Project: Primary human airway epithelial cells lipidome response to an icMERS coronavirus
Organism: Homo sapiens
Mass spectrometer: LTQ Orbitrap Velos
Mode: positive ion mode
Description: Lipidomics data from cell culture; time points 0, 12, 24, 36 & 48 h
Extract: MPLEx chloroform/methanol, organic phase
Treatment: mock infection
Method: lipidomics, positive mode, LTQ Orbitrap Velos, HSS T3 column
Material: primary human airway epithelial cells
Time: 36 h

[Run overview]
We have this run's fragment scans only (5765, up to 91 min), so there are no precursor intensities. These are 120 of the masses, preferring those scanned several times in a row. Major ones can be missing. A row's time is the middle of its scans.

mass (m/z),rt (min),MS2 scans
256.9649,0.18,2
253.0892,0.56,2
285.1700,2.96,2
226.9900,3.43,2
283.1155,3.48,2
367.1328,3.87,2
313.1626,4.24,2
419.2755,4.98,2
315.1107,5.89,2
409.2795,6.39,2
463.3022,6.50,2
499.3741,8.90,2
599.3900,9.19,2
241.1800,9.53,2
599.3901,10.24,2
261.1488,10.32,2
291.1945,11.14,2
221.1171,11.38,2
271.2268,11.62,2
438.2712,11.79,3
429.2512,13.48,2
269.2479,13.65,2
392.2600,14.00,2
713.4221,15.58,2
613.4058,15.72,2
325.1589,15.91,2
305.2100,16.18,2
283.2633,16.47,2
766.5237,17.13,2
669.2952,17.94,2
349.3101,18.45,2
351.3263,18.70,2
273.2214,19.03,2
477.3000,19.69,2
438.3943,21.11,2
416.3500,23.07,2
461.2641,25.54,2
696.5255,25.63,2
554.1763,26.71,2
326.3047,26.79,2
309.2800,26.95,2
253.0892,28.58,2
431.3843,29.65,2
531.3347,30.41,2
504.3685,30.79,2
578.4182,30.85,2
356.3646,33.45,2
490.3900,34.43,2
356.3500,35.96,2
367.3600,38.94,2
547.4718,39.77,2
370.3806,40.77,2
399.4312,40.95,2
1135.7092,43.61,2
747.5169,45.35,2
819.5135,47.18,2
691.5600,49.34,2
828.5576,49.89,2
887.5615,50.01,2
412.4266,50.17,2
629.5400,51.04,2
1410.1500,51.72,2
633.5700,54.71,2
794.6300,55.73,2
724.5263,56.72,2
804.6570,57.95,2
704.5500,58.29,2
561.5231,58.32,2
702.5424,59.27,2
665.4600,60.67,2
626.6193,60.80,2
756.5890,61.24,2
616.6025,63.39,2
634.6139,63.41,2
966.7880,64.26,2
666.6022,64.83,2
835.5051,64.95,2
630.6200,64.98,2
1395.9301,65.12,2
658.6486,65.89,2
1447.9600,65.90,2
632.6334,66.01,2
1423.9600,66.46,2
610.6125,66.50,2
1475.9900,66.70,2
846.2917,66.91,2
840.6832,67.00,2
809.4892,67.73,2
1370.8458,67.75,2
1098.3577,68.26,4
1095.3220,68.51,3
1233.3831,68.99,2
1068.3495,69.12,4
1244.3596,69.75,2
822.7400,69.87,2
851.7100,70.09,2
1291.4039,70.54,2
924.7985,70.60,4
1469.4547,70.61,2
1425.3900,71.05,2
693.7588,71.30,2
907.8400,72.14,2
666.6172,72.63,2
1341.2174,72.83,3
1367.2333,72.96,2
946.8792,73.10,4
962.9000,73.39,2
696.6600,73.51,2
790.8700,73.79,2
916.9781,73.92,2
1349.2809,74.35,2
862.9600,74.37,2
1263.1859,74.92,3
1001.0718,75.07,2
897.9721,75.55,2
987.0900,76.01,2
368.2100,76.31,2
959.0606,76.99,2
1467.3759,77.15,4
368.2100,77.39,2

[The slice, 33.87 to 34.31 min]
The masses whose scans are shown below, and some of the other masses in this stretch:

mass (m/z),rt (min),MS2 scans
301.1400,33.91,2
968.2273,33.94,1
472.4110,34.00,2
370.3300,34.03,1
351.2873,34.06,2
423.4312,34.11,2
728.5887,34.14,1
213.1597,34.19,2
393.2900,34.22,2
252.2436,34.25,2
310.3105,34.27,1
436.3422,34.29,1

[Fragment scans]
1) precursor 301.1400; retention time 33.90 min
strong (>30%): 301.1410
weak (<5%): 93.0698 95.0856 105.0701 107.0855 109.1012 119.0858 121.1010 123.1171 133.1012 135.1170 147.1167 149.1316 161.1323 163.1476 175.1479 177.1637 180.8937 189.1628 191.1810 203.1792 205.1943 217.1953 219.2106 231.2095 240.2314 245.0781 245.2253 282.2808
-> Ion C16H22NaO4+, likely [M+Na]+ of C16H22O4; structure open.
Peak formulas, by exact mass:
93.0698: C7H9+
95.0856: C7H11+
105.0701: C8H9+
107.0855: C8H11+
109.1012: C8H13+
119.0858: C9H11+
121.1010: C9H13+
123.1171: C9H15+
133.1012: C10H13+
135.1170: C10H15+
147.1167: C11H15+
149.1316: C11H17+
161.1323: C12H17+
163.1476: C12H19+
175.1479: C13H19+
177.1637: C13H21+
245.0781: C12H14NaO4+
301.1410: C16H22NaO4+ (precursor)
Candidates for C16H22O4 [M+Na]+, with the chance of each:
Diisobutyl phthalate, CC(C)COC(=O)c1ccccc1C(=O)OCC(C)C: 0.22
Dibutyl terephthalate, CCCCOC(=O)c1ccc(C(=O)OCCCC)cc1: 0.08
something else: 0.70

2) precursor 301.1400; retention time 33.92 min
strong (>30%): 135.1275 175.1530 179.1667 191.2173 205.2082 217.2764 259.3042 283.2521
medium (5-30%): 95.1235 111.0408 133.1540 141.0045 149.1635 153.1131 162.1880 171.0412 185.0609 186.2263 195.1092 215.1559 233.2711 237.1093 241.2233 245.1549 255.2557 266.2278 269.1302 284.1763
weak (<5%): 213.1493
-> Ion formula C16H22NaO4+; adduct and structure open. A better scan would help confirm this.

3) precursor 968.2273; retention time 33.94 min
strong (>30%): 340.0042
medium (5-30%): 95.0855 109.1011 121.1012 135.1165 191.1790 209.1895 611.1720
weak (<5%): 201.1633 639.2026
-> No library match. No confident formula. Low-mass fragments fit 135.1165 C10H15+, 121.1012 C9H13+, 109.1011 C8H13+, 95.0855 C7H11+.

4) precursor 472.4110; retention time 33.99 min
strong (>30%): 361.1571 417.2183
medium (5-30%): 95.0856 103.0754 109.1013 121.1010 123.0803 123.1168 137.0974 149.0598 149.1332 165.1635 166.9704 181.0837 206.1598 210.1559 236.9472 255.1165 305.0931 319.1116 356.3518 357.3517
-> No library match. No confident formula. Low-mass fragments fit 165.1635 C12H21+, 149.1332 C11H17+, 123.1168 C9H15+, 121.1010 C9H13+, 109.1013 C8H13+, 95.0856 C7H11+.

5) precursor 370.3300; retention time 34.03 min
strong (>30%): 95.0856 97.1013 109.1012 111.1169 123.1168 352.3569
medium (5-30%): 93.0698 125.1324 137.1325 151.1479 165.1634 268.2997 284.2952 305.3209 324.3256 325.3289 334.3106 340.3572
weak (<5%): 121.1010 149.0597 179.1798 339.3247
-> [M+H]+ of C22H43NO3; a weak lead is Gly-C20:0, CCCCCCCCCCCCCCCCCCCC(=O)NCC(=O)O or something close to it.
Peak formulas, by exact mass:
93.0698: C7H9+
95.0856: C7H11+
97.1013: C7H13+
109.1012: C8H13+
111.1169: C8H15+
121.1010: C9H13+
123.1168: C9H15+
125.1324: C9H17+
137.1325: C10H17+
151.1479: C11H19+
165.1634: C12H21+
179.1798: C13H23+
268.2997: C18H38N+
284.2952: C18H38NO+
324.3256: C21H42NO+
334.3106: C22H40NO+

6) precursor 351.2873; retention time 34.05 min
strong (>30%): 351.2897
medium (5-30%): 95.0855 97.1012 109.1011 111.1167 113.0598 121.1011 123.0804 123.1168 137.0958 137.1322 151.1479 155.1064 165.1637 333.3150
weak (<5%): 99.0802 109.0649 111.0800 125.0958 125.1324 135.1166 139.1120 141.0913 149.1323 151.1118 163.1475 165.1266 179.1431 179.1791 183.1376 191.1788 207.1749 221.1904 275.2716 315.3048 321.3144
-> The ion is best explained as C22H39O3+.
Peak formulas, by exact mass:
95.0855: C7H11+
97.1012: C7H13+
99.0802: C6H11O+
109.0649: C7H9O+
109.1011: C8H13+
111.0800: C7H11O+
111.1167: C8H15+
113.0598: C6H9O2+
121.1011: C9H13+
123.0804: C8H11O+
123.1168: C9H15+
125.0958: C8H13O+
125.1324: C9H17+
135.1166: C10H15+
137.0958: C9H13O+
137.1322: C10H17+
139.1120: C9H15O+
141.0913: C8H13O2+
149.1323: C11H17+
151.1118: C10H15O+
151.1479: C11H19+
155.1064: C9H15O2+
163.1475: C12H19+
165.1266: C11H17O+
165.1637: C12H21+
179.1431: C12H19O+
179.1791: C13H23+
183.1376: C11H19O2+
191.1788: C14H23+
207.1749: C14H23O+
221.1904: C15H25O+
275.2716: C20H35+
351.2897: C22H39O3+ (precursor)

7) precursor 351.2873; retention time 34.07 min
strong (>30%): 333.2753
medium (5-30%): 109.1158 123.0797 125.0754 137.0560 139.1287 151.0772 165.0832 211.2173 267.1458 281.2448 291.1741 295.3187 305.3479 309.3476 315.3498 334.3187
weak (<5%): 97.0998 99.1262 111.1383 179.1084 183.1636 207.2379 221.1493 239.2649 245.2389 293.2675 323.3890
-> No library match. No confident formula. Losses from the precursor: H2O to 333.2753.

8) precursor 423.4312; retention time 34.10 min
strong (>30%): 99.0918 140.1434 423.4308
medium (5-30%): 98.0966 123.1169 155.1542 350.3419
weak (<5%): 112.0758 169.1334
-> [M+H]+ of C27H54N2O; a weak lead is N-(2,2,6,6-tetramethylpiperidin-4-yl)octadecanamide, CCCCCCCCCCCCCCCCCC(=O)NC1CC(C)(C)NC(C)(C)C1 or something close to it.
Peak formulas, by exact mass:
98.0966: C6H12N+
99.0918: C5H11N2+
112.0758: C6H10NO+
123.1169: C9H15+
140.1434: C9H18N+
155.1542: C9H19N2+
169.1334: C9H17N2O+
350.3419: C23H44NO+
423.4308: C27H55N2O+ (precursor)

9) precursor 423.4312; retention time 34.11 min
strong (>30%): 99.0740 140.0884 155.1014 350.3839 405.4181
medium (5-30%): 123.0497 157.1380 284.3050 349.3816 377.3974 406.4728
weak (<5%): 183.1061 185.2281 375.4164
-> Best ion formula, uncertain: C27H55N2O+. A better scan would help confirm this. Much of the strong signal is not assigned to this ion.

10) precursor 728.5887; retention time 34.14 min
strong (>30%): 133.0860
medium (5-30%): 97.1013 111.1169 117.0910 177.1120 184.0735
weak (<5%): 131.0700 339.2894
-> [M+NH4]+ of C38H78O11; a weak lead is CCCCCCCCCCCCCCCCCCOCCOCCOCCOCCOCCOCCOCCOCCOCCOCCO or something close to it. Class: Organooxygen compounds.
Peak formulas, by exact mass:
97.1013: C7H13+
111.1169: C8H15+
117.0910: C6H13O2+
131.0700: C6H11O3+
339.2894: C21H39O3+

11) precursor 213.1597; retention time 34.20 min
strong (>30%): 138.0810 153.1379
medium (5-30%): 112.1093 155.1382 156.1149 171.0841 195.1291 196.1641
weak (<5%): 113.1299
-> Ion C11H21N2O2+, likely [M+H]+ of C11H20N2O2; structure open. Much of the strong signal is not assigned to this ion.

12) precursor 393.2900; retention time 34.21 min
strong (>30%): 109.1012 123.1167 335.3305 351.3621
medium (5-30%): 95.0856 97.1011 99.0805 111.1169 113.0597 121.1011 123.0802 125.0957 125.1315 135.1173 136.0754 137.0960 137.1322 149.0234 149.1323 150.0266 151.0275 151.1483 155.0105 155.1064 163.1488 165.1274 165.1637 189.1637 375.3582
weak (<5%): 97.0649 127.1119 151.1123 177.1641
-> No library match. No confident formula. Low-mass fragments fit 165.1637 C12H21+, 163.1488 C12H19+, 151.1483 C11H19+, 149.1323 C11H17+, 137.1322 C10H17+, 135.1173 C10H15+, 125.1315 C9H17+, 123.1167 C9H15+, 121.1011 C9H13+, 111.1169 C8H15+, 109.1012 C8H13+, 97.1011 C7H13+, 95.0856 C7H11+.

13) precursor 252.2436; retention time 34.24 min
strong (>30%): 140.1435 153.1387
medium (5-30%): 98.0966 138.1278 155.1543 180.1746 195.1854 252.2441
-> Ion C15H30N3+, likely [M+H]+ of C15H29N3; structure open.
Peak formulas, by exact mass:
98.0966: C6H12N+
138.1278: C9H16N+
140.1435: C9H18N+
153.1387: C9H17N2+
155.1543: C9H19N2+
180.1746: C12H22N+
195.1854: C12H23N2+
252.2441: C15H30N3+ (precursor)

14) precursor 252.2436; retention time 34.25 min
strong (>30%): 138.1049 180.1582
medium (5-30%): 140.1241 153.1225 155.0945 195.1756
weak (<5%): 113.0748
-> Ion formula C15H30N3+; adduct and structure open. A better scan would help confirm this. Much of the strong signal is not assigned to this ion.

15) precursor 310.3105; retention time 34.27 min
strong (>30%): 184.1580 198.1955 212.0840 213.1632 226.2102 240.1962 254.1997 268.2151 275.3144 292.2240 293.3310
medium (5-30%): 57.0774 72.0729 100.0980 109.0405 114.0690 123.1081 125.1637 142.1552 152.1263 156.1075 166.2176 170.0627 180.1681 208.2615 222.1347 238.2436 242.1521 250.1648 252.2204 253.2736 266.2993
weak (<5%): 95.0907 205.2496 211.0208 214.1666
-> Best ion formula, uncertain: C20H40NO+. A better scan would help confirm this.

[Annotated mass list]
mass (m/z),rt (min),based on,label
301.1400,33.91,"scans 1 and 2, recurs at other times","probably C16H22O4 [M+Na]+ (perhaps background, or a peak's tail)"
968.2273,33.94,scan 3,unassigned
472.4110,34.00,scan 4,unassigned
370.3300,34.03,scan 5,"tentatively Gly-C20:0 or an isomer, C22H43NO3 [M+H]+"
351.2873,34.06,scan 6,C22H39O3+
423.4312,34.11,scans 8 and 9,"tentatively N-(2,2,6,6-tetramethylpiperidin-4-yl)octadecanamide or an isomer, C27H54N2O [M+H]+, usually a lab contaminant"
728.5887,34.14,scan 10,"tentatively CCCCCCCCCCCCCCCCCCOCCOCCOCCOCCOCCOCCOCCOCCOCCOCCO or an isomer, C38H78O11 [M+NH4]+, usually a lab contaminant"
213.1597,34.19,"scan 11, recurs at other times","probably C11H20N2O2 [M+H]+ (the spectrum may be mixed) (perhaps background, or a peak's tail)"
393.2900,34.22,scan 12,unassigned
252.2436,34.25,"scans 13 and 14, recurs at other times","probably C15H29N3 [M+H]+ (perhaps background, or a peak's tail)"
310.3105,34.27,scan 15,tentatively C20H40NO+
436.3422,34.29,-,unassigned